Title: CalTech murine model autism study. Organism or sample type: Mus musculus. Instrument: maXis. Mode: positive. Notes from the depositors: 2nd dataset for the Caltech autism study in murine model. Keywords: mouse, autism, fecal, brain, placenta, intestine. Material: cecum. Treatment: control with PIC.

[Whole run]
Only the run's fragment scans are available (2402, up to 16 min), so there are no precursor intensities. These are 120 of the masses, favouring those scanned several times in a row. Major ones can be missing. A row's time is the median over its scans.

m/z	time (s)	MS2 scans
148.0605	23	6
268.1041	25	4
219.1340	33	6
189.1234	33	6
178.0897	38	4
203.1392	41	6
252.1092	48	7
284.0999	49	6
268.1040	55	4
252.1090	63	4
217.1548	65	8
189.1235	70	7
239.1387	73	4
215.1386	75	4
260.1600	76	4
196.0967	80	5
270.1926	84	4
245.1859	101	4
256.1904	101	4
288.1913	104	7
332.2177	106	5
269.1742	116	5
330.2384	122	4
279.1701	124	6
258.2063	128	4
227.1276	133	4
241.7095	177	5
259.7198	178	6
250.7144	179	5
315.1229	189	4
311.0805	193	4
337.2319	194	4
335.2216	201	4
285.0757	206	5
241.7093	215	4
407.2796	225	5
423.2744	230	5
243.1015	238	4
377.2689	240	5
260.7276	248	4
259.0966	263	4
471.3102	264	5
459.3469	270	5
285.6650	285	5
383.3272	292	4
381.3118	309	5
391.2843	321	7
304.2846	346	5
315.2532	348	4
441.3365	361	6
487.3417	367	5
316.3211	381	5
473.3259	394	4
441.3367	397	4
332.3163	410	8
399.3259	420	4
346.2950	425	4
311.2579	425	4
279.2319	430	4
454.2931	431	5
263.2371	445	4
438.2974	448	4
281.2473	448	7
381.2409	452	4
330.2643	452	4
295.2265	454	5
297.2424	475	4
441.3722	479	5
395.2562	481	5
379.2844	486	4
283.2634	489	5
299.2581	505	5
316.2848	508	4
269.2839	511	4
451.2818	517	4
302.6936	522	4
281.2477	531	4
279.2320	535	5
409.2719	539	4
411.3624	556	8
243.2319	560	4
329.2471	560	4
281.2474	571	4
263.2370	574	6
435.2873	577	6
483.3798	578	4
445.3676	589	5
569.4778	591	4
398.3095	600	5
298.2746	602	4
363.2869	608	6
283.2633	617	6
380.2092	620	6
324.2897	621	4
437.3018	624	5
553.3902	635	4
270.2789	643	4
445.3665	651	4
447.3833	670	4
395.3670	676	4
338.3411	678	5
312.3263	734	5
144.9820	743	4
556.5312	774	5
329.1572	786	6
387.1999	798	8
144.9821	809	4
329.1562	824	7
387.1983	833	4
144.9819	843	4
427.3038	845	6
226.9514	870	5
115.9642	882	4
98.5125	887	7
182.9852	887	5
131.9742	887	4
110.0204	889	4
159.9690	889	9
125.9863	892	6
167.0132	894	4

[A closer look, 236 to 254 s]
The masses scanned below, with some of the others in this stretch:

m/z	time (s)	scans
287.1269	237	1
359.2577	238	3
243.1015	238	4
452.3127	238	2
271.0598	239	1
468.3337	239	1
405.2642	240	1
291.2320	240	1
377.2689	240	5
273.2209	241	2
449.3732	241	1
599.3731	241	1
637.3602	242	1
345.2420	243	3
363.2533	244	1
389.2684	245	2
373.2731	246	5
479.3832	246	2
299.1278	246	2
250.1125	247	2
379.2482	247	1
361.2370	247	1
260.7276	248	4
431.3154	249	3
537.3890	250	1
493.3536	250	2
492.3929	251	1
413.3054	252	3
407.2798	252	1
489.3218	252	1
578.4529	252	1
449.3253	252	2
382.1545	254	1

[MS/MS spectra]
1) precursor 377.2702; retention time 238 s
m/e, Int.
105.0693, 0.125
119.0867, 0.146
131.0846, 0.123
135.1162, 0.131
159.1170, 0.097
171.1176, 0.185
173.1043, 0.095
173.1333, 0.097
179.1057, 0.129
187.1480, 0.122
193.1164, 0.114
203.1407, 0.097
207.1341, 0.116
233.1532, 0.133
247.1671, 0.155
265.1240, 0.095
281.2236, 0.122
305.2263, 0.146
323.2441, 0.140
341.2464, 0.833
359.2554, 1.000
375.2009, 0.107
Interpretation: Ion formula probably C23H37O4+.
Peak assignments:
359.2554 C23H35O3+ (loss of H2O)
341.2464 C23H33O2+ (loss of 2 H2O)
305.2263 C23H29+
233.1532 C15H21O2+ (loss of C8H16O2)
187.1480 C14H19+ (loss of C9H18O4)
179.1057 C11H15O2+ (loss of C12H22O2)
173.1333 C13H17+
171.1176 C13H15+
159.1170 C12H15+
135.1162 C10H15+
131.0846 C10H11+
119.0867 C9H11+
105.0693 C8H9+

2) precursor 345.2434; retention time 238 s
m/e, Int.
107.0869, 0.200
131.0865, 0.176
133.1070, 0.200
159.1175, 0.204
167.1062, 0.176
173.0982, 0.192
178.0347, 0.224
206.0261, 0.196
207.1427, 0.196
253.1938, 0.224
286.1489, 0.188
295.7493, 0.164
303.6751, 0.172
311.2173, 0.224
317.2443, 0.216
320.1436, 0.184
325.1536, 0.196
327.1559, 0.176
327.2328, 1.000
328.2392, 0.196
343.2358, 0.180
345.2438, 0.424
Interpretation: The ion is C22H33O3+. Some main peaks are unassigned, so the spectrum may be mixed.

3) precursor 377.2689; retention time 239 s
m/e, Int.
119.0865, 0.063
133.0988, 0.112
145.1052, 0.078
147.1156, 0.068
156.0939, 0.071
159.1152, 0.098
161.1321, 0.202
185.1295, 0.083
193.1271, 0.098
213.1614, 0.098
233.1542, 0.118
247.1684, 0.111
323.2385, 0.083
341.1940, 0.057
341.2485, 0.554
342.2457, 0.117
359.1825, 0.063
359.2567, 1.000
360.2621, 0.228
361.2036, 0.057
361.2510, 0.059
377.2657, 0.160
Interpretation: Likely formula C23H36O4 ([M+H]+, ion C23H37O4+). Class: Steroids and steroid derivatives.
Peak assignments:
377.2657 C23H37O4+ precursor
359.2567 C23H35O3+ (loss of H2O)
341.2485 C23H33O2+ (loss of 2 H2O)
323.2385 C23H31O+ (loss of 3 H2O)
247.1684 C16H23O2+ (loss of C7H14O2)
233.1542 C15H21O2+ (loss of C8H16O2)
161.1321 C12H17+
147.1156 C11H15+
119.0865 C9H11+

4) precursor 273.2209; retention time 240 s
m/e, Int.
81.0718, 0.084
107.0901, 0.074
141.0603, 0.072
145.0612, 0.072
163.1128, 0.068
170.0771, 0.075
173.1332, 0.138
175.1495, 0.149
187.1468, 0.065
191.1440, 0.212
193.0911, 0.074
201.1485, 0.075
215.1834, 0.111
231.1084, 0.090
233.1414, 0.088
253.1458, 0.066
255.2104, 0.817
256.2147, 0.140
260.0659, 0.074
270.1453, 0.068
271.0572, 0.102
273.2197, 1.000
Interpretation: The ion is C19H29O+.
Peak assignments:
273.2197 C19H29O+ precursor
255.2104 C19H27+ (loss of H2O)
191.1440 C13H19O+ (loss of C6H10)
187.1468 C14H19+ (loss of C5H10O)
175.1495 C13H19+ (loss of C6H10O)
173.1332 C13H17+ (loss of C6H12O)
163.1128 C11H15O+ (loss of C8H14)

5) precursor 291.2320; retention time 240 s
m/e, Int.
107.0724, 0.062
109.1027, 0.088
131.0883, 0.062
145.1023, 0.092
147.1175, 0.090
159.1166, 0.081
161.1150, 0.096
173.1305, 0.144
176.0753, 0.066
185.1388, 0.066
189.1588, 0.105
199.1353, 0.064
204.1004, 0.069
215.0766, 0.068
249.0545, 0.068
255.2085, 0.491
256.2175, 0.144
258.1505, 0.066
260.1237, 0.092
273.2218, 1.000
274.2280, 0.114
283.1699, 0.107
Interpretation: The ion is C19H31O2+.
Peak assignments:
273.2218 C19H29O+ (loss of H2O)
159.1166 C12H15+ (loss of C7H16O2)
147.1175 C11H15+ (loss of C8H16O2)
145.1023 C11H13+ (loss of C8H18O2)

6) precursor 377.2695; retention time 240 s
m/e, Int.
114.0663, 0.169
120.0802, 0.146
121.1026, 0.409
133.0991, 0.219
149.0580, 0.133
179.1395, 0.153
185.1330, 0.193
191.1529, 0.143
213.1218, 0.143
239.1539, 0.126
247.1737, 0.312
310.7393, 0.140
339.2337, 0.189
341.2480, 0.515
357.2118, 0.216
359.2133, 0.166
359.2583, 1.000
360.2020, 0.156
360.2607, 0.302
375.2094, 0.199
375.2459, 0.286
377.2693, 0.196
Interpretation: Losses from the precursor: H2O to 359.2583, 2 H2O to 341.2480.

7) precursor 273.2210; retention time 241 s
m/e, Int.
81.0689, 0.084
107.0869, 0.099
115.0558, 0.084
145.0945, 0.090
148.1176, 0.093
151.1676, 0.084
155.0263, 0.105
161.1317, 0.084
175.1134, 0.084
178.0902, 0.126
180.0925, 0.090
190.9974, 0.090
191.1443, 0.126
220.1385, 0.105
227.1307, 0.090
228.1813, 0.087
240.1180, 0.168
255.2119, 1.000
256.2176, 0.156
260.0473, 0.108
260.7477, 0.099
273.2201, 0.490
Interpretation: The ion is C19H29O+.
Chance of each structure:
5a-Androst-3-en-17-one, CC12CCC3C(CCC4C=CCCC43C)C1CCC2=O as [M+H]+, p=0.07
Dihydrotestosterone, CC12CCC3C(CCC4CC(=O)CCC43C)C1CCC2O as [M+H-H2O]+, p=0.06
CC12CCC3C(CCC4=CCCCC43C)C1CCC2=O as [M+H]+, p=0.04
CC12CCC3C(CC=C4CCCCC43C)C1CCC2=O as [M+H]+, p=0.03
something else, p=0.80
Peak assignments:
273.2201 C19H29O+ precursor
255.2119 C19H27+ (loss of H2O)
191.1443 C13H19O+ (loss of C6H10)
161.1317 C12H17+ (loss of C7H12O)
81.0689 C6H9+ (loss of C13H20O)

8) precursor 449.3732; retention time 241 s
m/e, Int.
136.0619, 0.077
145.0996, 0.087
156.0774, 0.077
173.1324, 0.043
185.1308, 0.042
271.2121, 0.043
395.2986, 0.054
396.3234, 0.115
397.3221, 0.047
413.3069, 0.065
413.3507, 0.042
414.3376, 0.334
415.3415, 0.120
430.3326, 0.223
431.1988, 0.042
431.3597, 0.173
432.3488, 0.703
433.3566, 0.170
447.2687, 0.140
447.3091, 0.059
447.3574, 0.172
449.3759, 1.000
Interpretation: Ion formula probably C27H49N2O3+. This scan alone may not settle the call.
Peak assignments:
449.3759 C27H49N2O3+ precursor
432.3488 C27H46NO3+ (loss of NH3)
431.3597 C27H47N2O2+ (loss of H2O)
414.3376 C27H44NO2+ (loss of H2O + NH3)
413.3507 C27H45N2O+ (loss of 2 H2O)
397.3221 C26H41N2O+
396.3234 C27H42NO+ (loss of 2 H2O + NH3)
173.1324 C13H17+

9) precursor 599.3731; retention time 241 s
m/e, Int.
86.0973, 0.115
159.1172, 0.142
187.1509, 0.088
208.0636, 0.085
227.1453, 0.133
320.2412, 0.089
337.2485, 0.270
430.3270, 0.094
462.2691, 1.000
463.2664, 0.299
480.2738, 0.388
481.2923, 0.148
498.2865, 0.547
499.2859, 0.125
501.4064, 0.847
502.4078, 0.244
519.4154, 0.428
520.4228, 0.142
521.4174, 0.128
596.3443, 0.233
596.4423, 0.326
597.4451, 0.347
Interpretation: Losses from the precursor: SO3 to 519.4154. Fragments with one fitting formula: 159.1172 C12H15+, 86.0973 C5H12N+.

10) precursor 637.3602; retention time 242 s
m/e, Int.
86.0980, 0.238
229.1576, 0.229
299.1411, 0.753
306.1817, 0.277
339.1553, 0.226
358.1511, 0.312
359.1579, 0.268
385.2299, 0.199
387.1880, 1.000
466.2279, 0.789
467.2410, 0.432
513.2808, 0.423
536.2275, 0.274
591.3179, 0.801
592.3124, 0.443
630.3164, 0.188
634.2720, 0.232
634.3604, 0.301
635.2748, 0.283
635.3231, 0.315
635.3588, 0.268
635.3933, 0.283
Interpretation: Losses from the precursor: C2H6O to 591.3179.

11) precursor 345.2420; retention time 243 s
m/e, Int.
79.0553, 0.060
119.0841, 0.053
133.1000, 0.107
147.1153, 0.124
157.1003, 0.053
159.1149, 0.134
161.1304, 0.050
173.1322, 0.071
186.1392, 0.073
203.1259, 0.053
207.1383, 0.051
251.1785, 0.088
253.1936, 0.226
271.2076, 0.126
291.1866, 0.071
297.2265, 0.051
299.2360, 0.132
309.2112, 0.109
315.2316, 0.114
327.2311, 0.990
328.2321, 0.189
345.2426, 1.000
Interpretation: The ion is C22H33O3+.
Peak assignments:
345.2426 C22H33O3+ precursor
327.2311 C22H31O2+ (loss of H2O)
315.2316 C21H31O2+ (loss of CH2O)
299.2360 C21H31O+ (loss of CH2O2)
271.2076 C19H27O+ (loss of C3H6O2)
253.1936 C19H25+ (loss of C3H8O3)
251.1785 C19H23+
207.1383 C13H19O2+ (loss of C9H14O)
173.1322 C13H17+ (loss of C9H16O3)
157.1003 C12H13+ (loss of C10H20O3)
133.1000 C10H13+
79.0553 C6H7+

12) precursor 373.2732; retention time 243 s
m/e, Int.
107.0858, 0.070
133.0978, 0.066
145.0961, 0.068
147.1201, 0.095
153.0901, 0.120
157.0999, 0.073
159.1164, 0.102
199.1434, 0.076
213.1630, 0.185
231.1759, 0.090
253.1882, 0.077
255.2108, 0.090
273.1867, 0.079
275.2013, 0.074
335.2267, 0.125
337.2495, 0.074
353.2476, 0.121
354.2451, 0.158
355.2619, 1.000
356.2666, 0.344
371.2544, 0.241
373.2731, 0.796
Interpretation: The ion is C24H37O3+. Class: Steroids and steroid derivatives.
Peak assignments:
373.2731 C24H37O3+ precursor
355.2619 C24H35O2+ (loss of H2O)
275.2013 C18H27O2+ (loss of C6H10O)
273.1867 C18H25O2+ (loss of C6H12O)
255.2108 C19H27+ (loss of C5H10O3)
231.1759 C16H23O+ (loss of C8H14O2)
213.1630 C16H21+ (loss of C8H16O3)
159.1164 C12H15+
157.0999 C12H13+
153.0901 C9H13O2+
107.0858 C8H11+

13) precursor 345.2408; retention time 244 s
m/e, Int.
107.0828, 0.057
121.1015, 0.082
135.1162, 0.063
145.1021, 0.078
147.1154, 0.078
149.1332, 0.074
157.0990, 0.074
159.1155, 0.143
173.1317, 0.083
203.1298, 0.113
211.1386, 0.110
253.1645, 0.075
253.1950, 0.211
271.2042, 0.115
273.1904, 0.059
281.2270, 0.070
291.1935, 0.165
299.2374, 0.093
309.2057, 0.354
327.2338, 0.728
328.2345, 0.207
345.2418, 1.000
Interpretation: Ion formula probably C22H33O3+.
Peak assignments:
345.2418 C22H33O3+ precursor
327.2338 C22H31O2+ (loss of H2O)
299.2374 C21H31O+ (loss of CH2O2)
291.1935 C18H27O3+ (loss of C4H6)
281.2270 C21H29+ (loss of CH2O2 + H2O)
271.2042 C19H27O+ (loss of C3H6O2)
253.1950 C19H25+ (loss of C3H8O3)
173.1317 C13H17+ (loss of C9H16O3)
159.1155 C12H15+ (loss of C10H18O3)
149.1332 C11H17+ (loss of C11H16O3)
145.1021 C11H13+
135.1162 C10H15+
121.1015 C9H13+

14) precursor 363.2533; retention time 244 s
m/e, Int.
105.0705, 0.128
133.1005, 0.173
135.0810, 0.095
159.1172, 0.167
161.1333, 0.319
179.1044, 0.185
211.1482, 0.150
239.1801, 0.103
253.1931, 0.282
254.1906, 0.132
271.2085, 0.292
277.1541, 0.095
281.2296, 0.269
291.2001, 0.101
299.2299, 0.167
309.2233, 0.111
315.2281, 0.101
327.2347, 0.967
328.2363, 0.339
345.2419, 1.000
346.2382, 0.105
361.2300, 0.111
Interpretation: Likely formula C22H34O4 ([M+H]+, ion C22H35O4+).

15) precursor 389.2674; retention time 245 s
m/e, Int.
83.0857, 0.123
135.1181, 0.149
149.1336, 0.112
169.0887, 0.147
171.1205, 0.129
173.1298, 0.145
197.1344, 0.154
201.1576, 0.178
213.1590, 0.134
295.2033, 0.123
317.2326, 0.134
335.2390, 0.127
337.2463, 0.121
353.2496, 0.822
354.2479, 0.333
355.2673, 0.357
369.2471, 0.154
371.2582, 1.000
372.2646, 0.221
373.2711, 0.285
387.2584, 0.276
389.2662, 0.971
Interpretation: The ion is C24H37O4+. Class: Steroids and steroid derivatives.
Chance of each structure for C24H36O4 [M+H]+:
3,12-Diketocholanic acid, CC(CCC(=O)O)C1CCC2C3CCC4CC(=O)CCC4(C)C3CC(=O)C12C, p=0.18
3beta-Hydroxy-11-oxo-5beta-chol-8-en-24-oic Acid, CC(CCC(=O)O)C1CCC2C3=C(C(=O)CC21C)C1(C)CCC(O)CC1CC3, p=0.05
3alpha-Hydroxy-15-oxo-5beta-chol-8-en-24-oic Acid, CC(CCC(=O)O)C1CC(=O)C2C3=C(CCC21C)C1(C)CCC(O)CC1CC3, p=0.04
something else, p=0.73
Peak assignments:
389.2662 C24H37O4+ precursor
371.2582 C24H35O3+ (loss of H2O)
353.2496 C24H33O2+ (loss of 2 H2O)
335.2390 C24H31O+ (loss of 3 H2O)
295.2033 C21H27O+
149.1336 C11H17+
135.1181 C10H15+
83.0857 C6H11+

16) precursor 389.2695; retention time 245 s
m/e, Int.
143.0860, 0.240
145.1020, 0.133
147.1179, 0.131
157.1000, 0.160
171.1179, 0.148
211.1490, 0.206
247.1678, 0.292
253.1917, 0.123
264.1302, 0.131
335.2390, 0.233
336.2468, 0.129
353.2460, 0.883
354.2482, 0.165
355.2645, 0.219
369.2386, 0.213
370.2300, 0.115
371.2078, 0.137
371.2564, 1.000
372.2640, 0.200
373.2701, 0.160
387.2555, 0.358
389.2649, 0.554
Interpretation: The ion is C24H37O4+. Class: Steroids and steroid derivatives.
Peak assignments:
389.2649 C24H37O4+ precursor
371.2564 C24H35O3+ (loss of H2O)
353.2460 C24H33O2+ (loss of 2 H2O)
335.2390 C24H31O+ (loss of 3 H2O)
247.1678 C16H23O2+ (loss of C8H14O2)
211.1490 C16H19+ (loss of C8H18O4)
171.1179 C13H15+
157.1000 C12H13+
147.1179 C11H15+
145.1020 C11H13+
143.0860 C11H11+

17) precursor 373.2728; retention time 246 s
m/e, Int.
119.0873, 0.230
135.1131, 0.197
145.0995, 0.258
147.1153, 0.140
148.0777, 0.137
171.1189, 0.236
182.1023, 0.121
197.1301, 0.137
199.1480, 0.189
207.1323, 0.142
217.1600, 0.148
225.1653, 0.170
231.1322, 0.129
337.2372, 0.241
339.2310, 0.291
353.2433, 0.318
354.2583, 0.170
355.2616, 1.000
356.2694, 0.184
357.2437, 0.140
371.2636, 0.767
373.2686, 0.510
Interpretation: Losses from the precursor: H2O to 355.2616.

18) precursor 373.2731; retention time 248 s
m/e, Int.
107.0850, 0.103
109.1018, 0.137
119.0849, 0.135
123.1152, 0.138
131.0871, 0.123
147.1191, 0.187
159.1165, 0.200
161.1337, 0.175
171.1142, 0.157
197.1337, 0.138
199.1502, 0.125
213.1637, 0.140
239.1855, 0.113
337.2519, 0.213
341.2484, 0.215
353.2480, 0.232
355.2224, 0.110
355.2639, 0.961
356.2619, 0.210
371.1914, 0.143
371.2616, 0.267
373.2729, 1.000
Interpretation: The ion is C24H37O3+.
Peak assignments:
373.2729 C24H37O3+ precursor
355.2639 C24H35O2+ (loss of H2O)
341.2484 C23H33O2+ (loss of CH4O)
337.2519 C24H33O+ (loss of 2 H2O)
213.1637 C16H21+ (loss of C8H16O3)
197.1337 C15H17+ (loss of C9H20O3)
161.1337 C12H17+
159.1165 C12H15+
119.0849 C9H11+
109.1018 C8H13+
107.0850 C8H11+

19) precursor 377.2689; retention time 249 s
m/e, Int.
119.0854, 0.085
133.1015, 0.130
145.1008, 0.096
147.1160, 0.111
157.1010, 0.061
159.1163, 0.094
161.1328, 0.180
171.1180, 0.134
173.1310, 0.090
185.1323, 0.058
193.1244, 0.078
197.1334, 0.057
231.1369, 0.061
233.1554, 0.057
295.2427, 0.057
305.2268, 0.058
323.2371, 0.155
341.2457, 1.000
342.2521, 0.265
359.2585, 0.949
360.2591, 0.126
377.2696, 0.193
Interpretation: The ion is C23H37O4+. Class: Steroids and steroid derivatives.
Peak assignments:
377.2696 C23H37O4+ precursor
359.2585 C23H35O3+ (loss of H2O)
341.2457 C23H33O2+ (loss of 2 H2O)
323.2371 C23H31O+ (loss of 3 H2O)
305.2268 C23H29+
295.2427 C22H31+
233.1554 C15H21O2+ (loss of C8H16O2)
231.1369 C15H19O2+ (loss of C8H18O2)
197.1334 C15H17+
185.1323 C14H17+ (loss of C9H20O4)
173.1310 C13H17+
171.1180 C13H15+
161.1328 C12H17+
159.1163 C12H15+
157.1010 C12H13+
147.1160 C11H15+
145.1008 C11H13+
133.1015 C10H13+
119.0854 C9H11+

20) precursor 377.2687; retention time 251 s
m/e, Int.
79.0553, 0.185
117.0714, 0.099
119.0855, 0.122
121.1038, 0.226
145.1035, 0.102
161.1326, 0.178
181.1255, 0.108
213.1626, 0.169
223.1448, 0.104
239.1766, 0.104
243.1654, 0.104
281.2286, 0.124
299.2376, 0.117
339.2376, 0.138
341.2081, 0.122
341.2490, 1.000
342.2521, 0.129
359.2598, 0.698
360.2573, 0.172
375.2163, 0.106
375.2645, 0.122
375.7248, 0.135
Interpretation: The ion is C23H37O4+.
Peak assignments:
359.2598 C23H35O3+ (loss of H2O)
341.2490 C23H33O2+ (loss of 2 H2O)
299.2376 C21H31O+ (loss of C2H6O3)
281.2286 C21H29+
213.1626 C16H21+ (loss of C7H16O4)
161.1326 C12H17+
119.0855 C9H11+
79.0553 C6H7+

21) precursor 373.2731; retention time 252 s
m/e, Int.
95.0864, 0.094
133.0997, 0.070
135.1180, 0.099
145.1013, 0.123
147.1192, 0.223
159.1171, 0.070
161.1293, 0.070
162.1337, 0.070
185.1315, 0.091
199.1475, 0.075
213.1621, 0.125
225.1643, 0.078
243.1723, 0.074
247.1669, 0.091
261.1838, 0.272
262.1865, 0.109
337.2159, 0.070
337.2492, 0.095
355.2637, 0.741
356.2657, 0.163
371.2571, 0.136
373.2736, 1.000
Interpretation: [M+H-2H2O]+ of C24H40O5; probably cholic acid, CC(CCC(=O)O)C1CCC2C3C(O)CC4CC(O)CCC4(C)C3CC(O)C12C or a near isomer. Class: Steroids and steroid derivatives.
Chance of each structure:
cholic acid, CC(CCC(=O)O)C1CCC2C3C(O)CC4CC(O)CCC4(C)C3CC(O)C12C as [M+H-2H2O]+, p=0.44
Apocholic acid, CC(CCC(=O)O)C1CCC2=C3CCC4CC(O)CCC4(C)C3CC(O)C21C as [M+H-H2O]+, p=0.08
1,3,12-Trihydroxycholan-24-oic acid, CC(CCC(=O)O)C1CCC2C3CCC4CC(O)CC(O)C4(C)C3CC(O)C12C as [M+H-2H2O]+, p=0.03
something else, p=0.45
Peak assignments:
373.2736 C24H37O3+ precursor
355.2637 C24H35O2+ (loss of H2O)
261.1838 C17H25O2+ (loss of C7H12O)
243.1723 C17H23O+ (loss of C7H14O2)
225.1643 C17H21+ (loss of C7H16O3)
213.1621 C16H21+ (loss of C8H16O3)
199.1475 C15H19+ (loss of C9H18O3)
185.1315 C14H17+ (loss of C10H20O3)
159.1171 C12H15+
145.1013 C11H13+
135.1180 C10H15+
95.0864 C7H11+

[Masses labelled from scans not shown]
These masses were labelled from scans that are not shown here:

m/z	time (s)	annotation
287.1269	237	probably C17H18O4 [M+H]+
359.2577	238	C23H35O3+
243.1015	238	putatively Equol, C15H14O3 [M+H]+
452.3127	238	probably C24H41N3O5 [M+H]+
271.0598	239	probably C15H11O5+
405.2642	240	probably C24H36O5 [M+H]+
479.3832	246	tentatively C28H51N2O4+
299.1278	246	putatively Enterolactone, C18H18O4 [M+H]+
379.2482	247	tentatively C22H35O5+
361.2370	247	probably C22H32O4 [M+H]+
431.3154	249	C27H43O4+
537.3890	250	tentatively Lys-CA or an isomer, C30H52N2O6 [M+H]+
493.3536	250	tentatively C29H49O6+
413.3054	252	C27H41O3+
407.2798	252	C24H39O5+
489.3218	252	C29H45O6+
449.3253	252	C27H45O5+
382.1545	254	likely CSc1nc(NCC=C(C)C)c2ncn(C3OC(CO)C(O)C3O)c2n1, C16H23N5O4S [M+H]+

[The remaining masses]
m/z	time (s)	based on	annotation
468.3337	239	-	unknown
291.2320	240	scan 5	C19H31O2+
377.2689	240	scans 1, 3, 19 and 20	probably C23H36O4 [M+H]+
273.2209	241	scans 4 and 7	C19H29O+
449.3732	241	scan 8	tentatively C27H49N2O3+
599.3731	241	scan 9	unknown
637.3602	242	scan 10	unknown
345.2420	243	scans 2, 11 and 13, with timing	probably [M+H-H2O]+ of the molecule that gives 363.2533 (C22H34O4)
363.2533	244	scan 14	probably C22H34O4 [M+H]+
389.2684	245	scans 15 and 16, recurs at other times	C24H37O4+ (perhaps background, or a peak's tail)
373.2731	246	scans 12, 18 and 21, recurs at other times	likely cholic acid or an isomer, C24H40O5 [M+H-2H2O]+ (perhaps background, or a peak's tail)
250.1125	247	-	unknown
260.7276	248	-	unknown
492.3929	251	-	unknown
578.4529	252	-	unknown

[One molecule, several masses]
- At 244 s, 2 masses probably come from one molecule, C22H34O4: 363.2533 [M+H]+ and 345.2420 [M+H-H2O]+.